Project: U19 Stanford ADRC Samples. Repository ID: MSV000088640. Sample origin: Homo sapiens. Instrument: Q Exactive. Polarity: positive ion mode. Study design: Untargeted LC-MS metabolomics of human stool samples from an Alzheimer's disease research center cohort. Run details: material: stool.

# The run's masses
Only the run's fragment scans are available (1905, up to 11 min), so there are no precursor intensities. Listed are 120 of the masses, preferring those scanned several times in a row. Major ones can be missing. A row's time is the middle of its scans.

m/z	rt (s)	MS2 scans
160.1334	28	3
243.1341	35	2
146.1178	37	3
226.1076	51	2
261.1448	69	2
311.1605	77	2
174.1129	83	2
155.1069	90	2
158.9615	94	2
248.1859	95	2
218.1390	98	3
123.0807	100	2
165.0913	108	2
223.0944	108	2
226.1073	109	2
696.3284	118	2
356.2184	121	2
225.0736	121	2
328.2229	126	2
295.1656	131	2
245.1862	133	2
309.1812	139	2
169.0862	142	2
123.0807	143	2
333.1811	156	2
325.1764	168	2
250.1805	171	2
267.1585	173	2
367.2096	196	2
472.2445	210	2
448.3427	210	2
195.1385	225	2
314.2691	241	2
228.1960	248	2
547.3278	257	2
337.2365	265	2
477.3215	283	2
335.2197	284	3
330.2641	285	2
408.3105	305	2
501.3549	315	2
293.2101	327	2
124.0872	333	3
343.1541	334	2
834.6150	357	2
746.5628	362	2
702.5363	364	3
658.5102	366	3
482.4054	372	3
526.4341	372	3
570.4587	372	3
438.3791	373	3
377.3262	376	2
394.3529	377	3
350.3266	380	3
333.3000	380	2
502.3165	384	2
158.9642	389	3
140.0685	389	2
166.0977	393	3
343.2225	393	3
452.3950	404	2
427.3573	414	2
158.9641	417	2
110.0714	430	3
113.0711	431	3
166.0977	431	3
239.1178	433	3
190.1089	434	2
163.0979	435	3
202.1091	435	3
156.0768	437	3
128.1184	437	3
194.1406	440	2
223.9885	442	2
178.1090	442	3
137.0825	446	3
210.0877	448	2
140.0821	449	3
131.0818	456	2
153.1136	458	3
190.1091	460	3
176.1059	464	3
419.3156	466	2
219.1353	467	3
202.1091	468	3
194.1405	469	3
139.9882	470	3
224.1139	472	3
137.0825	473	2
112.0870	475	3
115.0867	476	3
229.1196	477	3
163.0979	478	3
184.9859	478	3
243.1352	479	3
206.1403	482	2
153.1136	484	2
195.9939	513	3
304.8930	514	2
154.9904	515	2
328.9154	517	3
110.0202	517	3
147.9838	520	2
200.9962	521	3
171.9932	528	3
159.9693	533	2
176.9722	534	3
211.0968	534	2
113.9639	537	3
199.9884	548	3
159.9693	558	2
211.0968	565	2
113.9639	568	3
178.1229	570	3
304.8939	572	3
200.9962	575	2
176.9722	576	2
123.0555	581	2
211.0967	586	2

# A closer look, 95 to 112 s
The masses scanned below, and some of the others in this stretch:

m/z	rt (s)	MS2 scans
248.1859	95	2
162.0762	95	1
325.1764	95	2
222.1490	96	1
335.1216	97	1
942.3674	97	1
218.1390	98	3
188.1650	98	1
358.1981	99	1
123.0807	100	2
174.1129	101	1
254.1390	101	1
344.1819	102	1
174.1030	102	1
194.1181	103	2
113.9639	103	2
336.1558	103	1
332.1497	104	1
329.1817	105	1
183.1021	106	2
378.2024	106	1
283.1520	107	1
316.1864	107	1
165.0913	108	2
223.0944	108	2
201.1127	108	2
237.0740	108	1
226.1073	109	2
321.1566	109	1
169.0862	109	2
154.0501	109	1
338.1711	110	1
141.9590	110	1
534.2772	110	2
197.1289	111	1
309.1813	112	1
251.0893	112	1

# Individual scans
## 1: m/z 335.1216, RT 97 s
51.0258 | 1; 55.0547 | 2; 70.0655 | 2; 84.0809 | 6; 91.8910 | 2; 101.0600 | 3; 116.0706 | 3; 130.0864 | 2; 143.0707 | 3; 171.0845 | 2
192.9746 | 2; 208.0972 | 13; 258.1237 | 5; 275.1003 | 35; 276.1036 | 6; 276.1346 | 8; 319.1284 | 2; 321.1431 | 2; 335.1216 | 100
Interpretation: Likely formula C14H20N2O6 ([M+Na]+, ion C14H20N2NaO6+). Another ion of the same compound would help confirm this.
Annotated peaks:
m/z 55.0547 C4H7+
m/z 70.0655 C4H8N+
m/z 84.0809 C5H10N+
m/z 101.0600 C5H9O2+
m/z 116.0706 C5H10NO2+
m/z 130.0864 C6H12NO2+
m/z 143.0707 C7H11O3+
m/z 208.0972 C11H14NO3+
m/z 275.1003 C12H16N2NaO4+ (C2H4O2 lost)
m/z 335.1216 C14H20N2NaO6+ precursor

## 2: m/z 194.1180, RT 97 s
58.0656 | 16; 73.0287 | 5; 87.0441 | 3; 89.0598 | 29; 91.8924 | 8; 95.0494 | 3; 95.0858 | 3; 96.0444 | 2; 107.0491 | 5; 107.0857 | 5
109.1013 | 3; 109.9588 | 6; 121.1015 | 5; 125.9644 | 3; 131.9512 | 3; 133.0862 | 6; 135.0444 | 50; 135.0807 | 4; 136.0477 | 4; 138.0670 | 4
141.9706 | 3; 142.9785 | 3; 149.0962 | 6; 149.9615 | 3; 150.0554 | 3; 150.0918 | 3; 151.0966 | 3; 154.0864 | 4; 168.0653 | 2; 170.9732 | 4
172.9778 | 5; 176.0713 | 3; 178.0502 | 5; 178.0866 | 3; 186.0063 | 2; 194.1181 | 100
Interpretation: Best ion formula, uncertain: C11H16NO2+.
Possible structures for C11H16NO2 [M]+ (probability):
(3-carboxyphenyl)methyl-trimethylazanium, C[N+](C)(C)Cc1cccc(C(=O)O)c1 29%
(4-carboxyphenyl)methyl-trimethylazanium, C[N+](C)(C)Cc1ccc(C(=O)O)cc1 5%
something else 66%
Annotated peaks:
m/z 58.0656 C3H8N+
m/z 73.0287 C3H5O2+
m/z 87.0441 C4H7O2+
m/z 95.0494 C6H7O+ (C5H9NO lost)
m/z 95.0858 C7H11+ (C4H5NO2 lost)
m/z 96.0444 C5H6NO+ (C6H10O lost)
m/z 107.0491 C7H7O+ (C4H9NO lost)
m/z 107.0857 C8H11+ (C3H5NO2 lost)
m/z 109.1013 C8H13+ (C3H3NO2 lost)
m/z 121.1015 C9H13+ (C2H3NO2 lost)
m/z 135.0444 C8H7O2+ (C3H9N lost)
m/z 135.0807 C9H11O+ (C2H5NO lost)
m/z 149.0962 C10H13O+ (CH3NO lost)
m/z 150.0554 C8H8NO2+ (C3H8 lost)
m/z 150.0918 C9H12NO+ (C2H4O lost)
m/z 154.0864 C8H12NO2+ (C3H4 lost)
m/z 178.0866 C10H12NO2+ (CH4 lost)
m/z 194.1181 C11H16NO2+ precursor

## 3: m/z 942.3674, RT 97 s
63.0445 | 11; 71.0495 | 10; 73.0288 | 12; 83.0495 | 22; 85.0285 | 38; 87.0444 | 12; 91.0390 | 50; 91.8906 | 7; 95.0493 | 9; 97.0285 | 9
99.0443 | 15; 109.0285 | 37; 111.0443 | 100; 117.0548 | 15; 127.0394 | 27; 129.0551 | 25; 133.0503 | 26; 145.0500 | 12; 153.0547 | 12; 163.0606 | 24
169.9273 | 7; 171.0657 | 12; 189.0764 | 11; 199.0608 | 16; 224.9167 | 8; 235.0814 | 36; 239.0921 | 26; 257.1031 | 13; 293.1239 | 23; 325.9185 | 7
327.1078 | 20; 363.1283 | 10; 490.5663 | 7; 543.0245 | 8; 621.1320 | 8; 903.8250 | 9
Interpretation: Low-mass fragments fit 163.0606 C6H11O5+, 153.0547 C8H9O3+, 145.0500 C6H9O4+, 129.0551 C6H9O3+, 127.0394 C6H7O3+, 117.0548 C5H9O3+, 111.0443 C6H7O2+, 109.0285 C6H5O2+, 99.0443 C5H7O2+, 97.0285 C5H5O2+, 95.0493 C6H7O+, 91.0390 C3H7O3+, 87.0444 C4H7O2+, 85.0285 C4H5O2+, 83.0495 C5H7O+, 73.0288 C3H5O2+, 71.0495 C4H7O+, 63.0445 C2H7O2+.

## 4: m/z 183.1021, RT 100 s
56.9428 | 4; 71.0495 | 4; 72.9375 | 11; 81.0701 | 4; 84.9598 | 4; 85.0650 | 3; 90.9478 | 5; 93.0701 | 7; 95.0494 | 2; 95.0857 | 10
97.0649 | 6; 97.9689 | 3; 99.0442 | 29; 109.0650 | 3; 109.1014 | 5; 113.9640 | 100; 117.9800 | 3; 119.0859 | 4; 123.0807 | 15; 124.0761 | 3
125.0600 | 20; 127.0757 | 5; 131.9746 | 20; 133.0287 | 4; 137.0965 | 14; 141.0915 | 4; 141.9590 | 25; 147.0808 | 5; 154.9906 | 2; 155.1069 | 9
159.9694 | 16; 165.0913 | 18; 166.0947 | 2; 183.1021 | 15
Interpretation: Likely formula C10H14O3 ([M+H]+, ion C10H15O3+). Much of the strong signal is not assigned to this ion.

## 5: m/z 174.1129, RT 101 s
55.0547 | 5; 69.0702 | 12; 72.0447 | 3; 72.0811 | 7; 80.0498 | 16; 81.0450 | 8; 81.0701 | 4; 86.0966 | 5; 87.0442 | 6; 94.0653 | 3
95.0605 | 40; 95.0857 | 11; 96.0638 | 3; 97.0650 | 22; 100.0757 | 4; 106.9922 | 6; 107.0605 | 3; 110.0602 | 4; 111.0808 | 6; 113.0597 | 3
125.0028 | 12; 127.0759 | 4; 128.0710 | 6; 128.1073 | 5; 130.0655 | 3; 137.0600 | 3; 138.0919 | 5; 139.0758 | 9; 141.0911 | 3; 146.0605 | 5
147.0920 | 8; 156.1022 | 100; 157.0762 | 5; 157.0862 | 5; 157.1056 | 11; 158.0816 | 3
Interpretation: Losses from the precursor: H2O to 156.1022. Low-mass fragments fit 157.0862 C8H13O3+, 156.1022 C8H14NO2+, 128.0710 C6H10NO2+, 111.0808 C7H11O+, 97.0650 C6H9O+, 95.0857 C7H11+, 95.0605 C5H7N2+, 87.0442 C4H7O2+, 72.0811 C4H10N+, 69.0702 C5H9+.

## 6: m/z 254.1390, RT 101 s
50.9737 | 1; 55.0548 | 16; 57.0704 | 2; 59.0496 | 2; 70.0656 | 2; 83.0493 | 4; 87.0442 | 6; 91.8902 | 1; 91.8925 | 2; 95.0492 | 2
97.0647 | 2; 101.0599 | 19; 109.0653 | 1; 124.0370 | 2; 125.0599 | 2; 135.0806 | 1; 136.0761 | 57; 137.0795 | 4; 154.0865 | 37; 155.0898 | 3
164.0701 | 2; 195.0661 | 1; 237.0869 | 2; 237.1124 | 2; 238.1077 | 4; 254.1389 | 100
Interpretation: Likely formula C13H19NO4 ([M+H]+, ion C13H20NO4+).
Annotated peaks:
m/z 55.0548 C4H7+
m/z 83.0493 C5H7O+
m/z 87.0442 C4H7O2+
m/z 101.0599 C5H9O2+
m/z 136.0761 C8H10NO+
m/z 154.0865 C8H12NO2+
m/z 238.1077 C12H16NO4+ (CH4 lost)
m/z 254.1389 C13H20NO4+ precursor

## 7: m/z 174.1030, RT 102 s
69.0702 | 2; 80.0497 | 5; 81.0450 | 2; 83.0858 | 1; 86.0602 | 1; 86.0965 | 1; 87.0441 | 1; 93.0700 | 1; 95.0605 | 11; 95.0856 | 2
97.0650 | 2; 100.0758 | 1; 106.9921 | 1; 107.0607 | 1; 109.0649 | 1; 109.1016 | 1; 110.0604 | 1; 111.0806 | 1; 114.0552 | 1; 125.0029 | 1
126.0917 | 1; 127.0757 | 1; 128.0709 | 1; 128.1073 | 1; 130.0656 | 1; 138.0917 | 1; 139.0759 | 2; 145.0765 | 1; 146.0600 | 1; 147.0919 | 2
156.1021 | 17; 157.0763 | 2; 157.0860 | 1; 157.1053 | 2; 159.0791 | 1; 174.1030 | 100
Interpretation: Best ion formula, uncertain: C10H12N3+. The call may need more than this one scan.

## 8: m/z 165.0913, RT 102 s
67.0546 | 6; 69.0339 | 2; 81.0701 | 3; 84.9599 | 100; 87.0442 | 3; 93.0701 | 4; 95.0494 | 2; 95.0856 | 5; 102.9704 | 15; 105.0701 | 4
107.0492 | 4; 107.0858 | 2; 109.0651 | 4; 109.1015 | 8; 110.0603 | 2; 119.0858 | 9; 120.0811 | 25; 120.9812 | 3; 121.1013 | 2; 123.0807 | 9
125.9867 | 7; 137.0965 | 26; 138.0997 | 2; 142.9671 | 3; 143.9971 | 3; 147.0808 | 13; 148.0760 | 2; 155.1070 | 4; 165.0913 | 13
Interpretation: Losses from the precursor: H2O to 147.0808, CO to 137.0965. Low-mass fragments fit 137.0965 C9H13O+, 123.0807 C8H11O+, 120.0811 C8H10N+, 119.0858 C9H11+, 109.1015 C8H13+, 95.0856 C7H11+, 67.0546 C5H7+.

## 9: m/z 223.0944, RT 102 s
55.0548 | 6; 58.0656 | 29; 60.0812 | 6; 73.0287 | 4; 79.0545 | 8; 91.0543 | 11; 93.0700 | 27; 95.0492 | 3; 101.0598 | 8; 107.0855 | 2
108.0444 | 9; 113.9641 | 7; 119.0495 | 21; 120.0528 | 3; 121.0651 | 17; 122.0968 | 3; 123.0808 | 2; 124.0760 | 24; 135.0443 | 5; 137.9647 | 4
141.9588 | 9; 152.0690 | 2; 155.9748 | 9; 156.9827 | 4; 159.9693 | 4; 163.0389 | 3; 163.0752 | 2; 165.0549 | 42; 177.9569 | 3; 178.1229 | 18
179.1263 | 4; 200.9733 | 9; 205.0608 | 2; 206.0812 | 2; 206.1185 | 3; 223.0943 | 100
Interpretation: Likely formula C10H16O4 ([M+Na]+, ion C10H16NaO4+).

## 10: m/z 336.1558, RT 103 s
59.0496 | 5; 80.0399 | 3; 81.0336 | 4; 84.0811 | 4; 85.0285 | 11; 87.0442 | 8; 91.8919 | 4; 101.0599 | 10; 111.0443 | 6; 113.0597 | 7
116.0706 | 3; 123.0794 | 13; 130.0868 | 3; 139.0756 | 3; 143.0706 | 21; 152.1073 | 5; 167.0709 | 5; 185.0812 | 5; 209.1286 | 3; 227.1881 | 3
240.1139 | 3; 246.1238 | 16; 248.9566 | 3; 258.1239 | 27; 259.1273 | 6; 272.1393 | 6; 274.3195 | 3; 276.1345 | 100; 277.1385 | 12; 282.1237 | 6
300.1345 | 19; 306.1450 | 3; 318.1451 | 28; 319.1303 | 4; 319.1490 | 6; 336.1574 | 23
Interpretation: Likely formula C16H21N3O5 ([M+H]+, ion C16H22N3O5+). A better scan would help confirm this.
Annotated peaks:
m/z 59.0496 C3H7O+
m/z 84.0811 C5H10N+
m/z 85.0285 C4H5O2+
m/z 87.0442 C4H7O2+
m/z 101.0599 C5H9O2+
m/z 111.0443 C6H7O2+
m/z 113.0597 C6H9O2+
m/z 123.0794 C6H9N3+•
m/z 143.0706 C7H11O3+
m/z 152.1073 C9H14NO+
m/z 167.0709 C9H11O3+
m/z 185.0812 C9H13O4+
m/z 246.1238 C13H16N3O2+ (C3H6O3 lost)
m/z 258.1239 C14H16N3O2+ (C2H6O3 lost)
m/z 272.1393 C15H18N3O2+ (CH2O2 + H2O lost)
m/z 276.1345 C14H18N3O3+ (C2H4O2 lost)
m/z 282.1237 C16H16N3O2+ (3 H2O lost)
m/z 300.1345 C16H18N3O3+ (2 H2O lost)
m/z 318.1451 C16H20N3O4+ (H2O lost)
m/z 336.1574 C16H22N3O5+ precursor

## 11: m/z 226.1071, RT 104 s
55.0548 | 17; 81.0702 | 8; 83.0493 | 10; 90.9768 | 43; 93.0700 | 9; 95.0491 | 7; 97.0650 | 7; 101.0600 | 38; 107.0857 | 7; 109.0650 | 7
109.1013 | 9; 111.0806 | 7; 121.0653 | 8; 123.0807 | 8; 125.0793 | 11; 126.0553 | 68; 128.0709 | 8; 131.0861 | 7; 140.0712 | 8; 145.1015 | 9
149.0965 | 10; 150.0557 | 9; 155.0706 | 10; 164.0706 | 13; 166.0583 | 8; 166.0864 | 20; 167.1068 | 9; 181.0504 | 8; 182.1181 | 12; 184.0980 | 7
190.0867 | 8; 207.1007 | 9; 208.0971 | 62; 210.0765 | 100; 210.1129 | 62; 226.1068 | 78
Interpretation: Ion formula C11H16NO4+; adduct and structure open. A better scan would help confirm this.
Annotated peaks:
m/z 55.0548 C4H7+
m/z 81.0702 C6H9+
m/z 83.0493 C5H7O+
m/z 93.0700 C7H9+
m/z 95.0491 C6H7O+
m/z 97.0650 C6H9O+
m/z 101.0600 C5H9O2+
m/z 107.0857 C8H11+
m/z 109.0650 C7H9O+
m/z 109.1013 C8H13+
m/z 111.0806 C7H11O+
m/z 121.0653 C8H9O+
m/z 123.0807 C8H11O+
m/z 126.0553 C6H8NO2+
m/z 128.0709 C6H10NO2+ (C5H6O2 lost)
m/z 131.0861 C10H11+ (CH5NO4 lost)
m/z 140.0712 C7H10NO2+ (C4H6O2 lost)
m/z 149.0965 C10H13O+ (CH3NO3 lost)
m/z 150.0557 C8H8NO2+ (C3H8O2 lost)
m/z 155.0706 C8H11O3+ (C3H5NO lost)
m/z 164.0706 C9H10NO2+ (C2H6O2 lost)
m/z 166.0864 C9H12NO2+ (C2H4O2 lost)
m/z 167.1068 C10H15O2+ (CHNO2 lost)
m/z 181.0504 C9H9O4+ (C2H7N lost)
m/z 182.1181 C10H16NO2+ (CO2 lost)
m/z 184.0980 C9H14NO3+ (C2H2O lost)
m/z 190.0867 C11H12NO2+ (2 H2O lost)
m/z 208.0971 C11H14NO3+ (H2O lost)
m/z 210.0765 C10H12NO4+ (CH4 lost)
m/z 226.1068 C11H16NO4+ precursor

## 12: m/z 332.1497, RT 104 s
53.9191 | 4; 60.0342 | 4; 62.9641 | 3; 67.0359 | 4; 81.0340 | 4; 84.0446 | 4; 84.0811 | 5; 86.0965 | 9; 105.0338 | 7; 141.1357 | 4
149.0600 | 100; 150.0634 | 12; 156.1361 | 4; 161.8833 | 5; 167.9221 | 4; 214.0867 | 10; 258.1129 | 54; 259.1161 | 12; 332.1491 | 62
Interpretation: Best ion formula, uncertain: C18H22NO5+.
Possible structures for C18H18O5 [M+NH4]+ (probability):
Diethylene glycol dibenzoate, O=C(OCCOCCOC(=O)c1ccccc1)c1ccccc1 16%
something else 84%
Annotated peaks:
m/z 81.0340 C5H5O+
m/z 84.0446 C4H6NO+
m/z 84.0811 C5H10N+
m/z 86.0965 C5H12N+
m/z 105.0338 C7H5O+
m/z 149.0600 C9H9O2+
m/z 214.0867 C13H12NO2+
m/z 258.1129 C15H16NO3+ (C3H6O2 lost)
m/z 332.1491 C18H22NO5+ precursor

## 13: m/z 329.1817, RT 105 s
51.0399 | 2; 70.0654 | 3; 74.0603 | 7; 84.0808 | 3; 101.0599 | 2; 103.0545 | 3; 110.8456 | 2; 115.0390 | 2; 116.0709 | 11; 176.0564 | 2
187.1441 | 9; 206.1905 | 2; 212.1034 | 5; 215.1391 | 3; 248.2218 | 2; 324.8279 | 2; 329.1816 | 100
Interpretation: Best ion formula, uncertain: C14H25N4O5+. A better scan would help confirm this.
Possible structures for C14H24N4O5 [M+H]+ (probability):
CC(N)C(=O)NC(C)C(=O)NC(C)C(=O)N1CCCC1C(=O)O 22%
Asn-Val-Pro, CC(C)C(NC(=O)C(N)CC(N)=O)C(=O)N1CCCC1C(=O)O 5%
something else 73%
Annotated peaks:
m/z 70.0654 C4H8N+
m/z 74.0603 C3H8NO+
m/z 84.0808 C5H10N+
m/z 101.0599 C5H9O2+
m/z 103.0545 C8H7+
m/z 115.0390 C5H7O3+
m/z 116.0709 C5H10NO2+
m/z 176.0564 C6H10NO5+
m/z 187.1441 C9H19N2O2+
m/z 212.1034 C9H14N3O3+
m/z 215.1391 C10H19N2O3+
m/z 329.1816 C14H25N4O5+ precursor

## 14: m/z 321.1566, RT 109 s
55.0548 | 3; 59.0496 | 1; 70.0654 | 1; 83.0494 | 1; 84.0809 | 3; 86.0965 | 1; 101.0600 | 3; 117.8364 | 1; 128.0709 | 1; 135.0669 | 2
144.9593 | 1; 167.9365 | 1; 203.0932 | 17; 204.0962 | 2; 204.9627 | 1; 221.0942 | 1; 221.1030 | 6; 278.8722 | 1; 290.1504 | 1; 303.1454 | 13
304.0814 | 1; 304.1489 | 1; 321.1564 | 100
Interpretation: Best ion formula, uncertain: C15H21N4O4+. A better scan would help confirm this.
Annotated peaks:
m/z 55.0548 C4H7+
m/z 59.0496 C3H7O+
m/z 70.0654 C4H8N+
m/z 83.0494 C5H7O+
m/z 84.0809 C5H10N+
m/z 86.0965 C5H12N+
m/z 101.0600 C5H9O2+
m/z 128.0709 C6H10NO2+
m/z 135.0669 C6H7N4+
m/z 203.0932 C10H11N4O+
m/z 221.1030 C10H13N4O2+
m/z 303.1454 C15H19N4O3+ (H2O lost)
m/z 321.1564 C15H21N4O4+ precursor

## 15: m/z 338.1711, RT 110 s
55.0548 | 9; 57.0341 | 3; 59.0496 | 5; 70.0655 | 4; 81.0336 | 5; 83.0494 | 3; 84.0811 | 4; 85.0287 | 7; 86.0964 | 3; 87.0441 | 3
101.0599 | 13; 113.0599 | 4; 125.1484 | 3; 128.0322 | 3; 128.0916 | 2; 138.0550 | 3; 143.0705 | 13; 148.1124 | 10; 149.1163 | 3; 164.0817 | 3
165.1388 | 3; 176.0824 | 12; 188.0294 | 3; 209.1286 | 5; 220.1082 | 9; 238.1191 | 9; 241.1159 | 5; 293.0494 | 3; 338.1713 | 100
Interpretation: Best ion formula, uncertain: C16H24N3O5+.
Annotated peaks:
m/z 55.0548 C4H7+
m/z 57.0341 C3H5O+
m/z 59.0496 C3H7O+
m/z 70.0655 C4H8N+
m/z 81.0336 C5H5O+
m/z 83.0494 C5H7O+
m/z 84.0811 C5H10N+
m/z 85.0287 C4H5O2+
m/z 86.0964 C5H12N+
m/z 87.0441 C4H7O2+
m/z 101.0599 C5H9O2+
m/z 113.0599 C6H9O2+
m/z 138.0550 C7H8NO2+
m/z 143.0705 C7H11O3+
m/z 148.1124 C10H14N+
m/z 164.0817 C8H10N3O+
m/z 165.1388 C10H17N2+
m/z 176.0824 C9H10N3O+
m/z 209.1286 C11H17N2O2+
m/z 220.1082 C11H14N3O2+
m/z 238.1191 C11H16N3O3+
m/z 338.1713 C16H24N3O5+ precursor

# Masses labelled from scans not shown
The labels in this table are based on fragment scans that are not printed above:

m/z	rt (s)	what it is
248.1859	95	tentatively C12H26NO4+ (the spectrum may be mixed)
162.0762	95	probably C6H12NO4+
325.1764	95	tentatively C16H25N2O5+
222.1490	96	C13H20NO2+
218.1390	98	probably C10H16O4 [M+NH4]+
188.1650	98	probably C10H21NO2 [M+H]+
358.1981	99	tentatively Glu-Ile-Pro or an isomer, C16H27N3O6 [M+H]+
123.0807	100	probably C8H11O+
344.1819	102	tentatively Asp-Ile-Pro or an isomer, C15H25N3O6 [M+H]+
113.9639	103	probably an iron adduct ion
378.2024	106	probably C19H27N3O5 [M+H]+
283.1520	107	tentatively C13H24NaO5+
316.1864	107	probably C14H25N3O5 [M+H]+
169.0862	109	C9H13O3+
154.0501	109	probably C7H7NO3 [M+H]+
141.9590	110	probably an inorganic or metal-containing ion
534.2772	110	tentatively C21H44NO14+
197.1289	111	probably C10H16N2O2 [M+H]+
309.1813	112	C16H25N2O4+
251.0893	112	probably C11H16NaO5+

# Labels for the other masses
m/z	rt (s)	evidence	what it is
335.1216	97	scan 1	probably C14H20N2O6 [M+Na]+
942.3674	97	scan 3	unassigned
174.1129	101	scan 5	unassigned
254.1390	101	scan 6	probably C13H19NO4 [M+H]+
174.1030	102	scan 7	tentatively C10H12N3+
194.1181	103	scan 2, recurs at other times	tentatively C11H16NO2+ (perhaps background, or a peak's tail)
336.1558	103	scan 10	probably C16H21N3O5 [M+H]+
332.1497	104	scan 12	tentatively C18H22NO5+
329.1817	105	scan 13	tentatively C14H25N4O5+
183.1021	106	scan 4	probably C10H14O3 [M+H]+ (the spectrum may be mixed)
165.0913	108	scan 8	unassigned
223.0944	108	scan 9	probably C10H16O4 [M+Na]+
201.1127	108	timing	probably [M+H]+ of the molecule that gives 223.0944 (C10H16O4)
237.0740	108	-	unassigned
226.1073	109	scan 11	probably C11H16NO4+
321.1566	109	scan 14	tentatively C15H21N4O4+
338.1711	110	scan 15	tentatively C16H24N3O5+

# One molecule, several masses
- At 108 s, 2 masses probably come from one molecule, C10H16O4: 223.0944 [M+Na]+ and 201.1127 [M+H]+.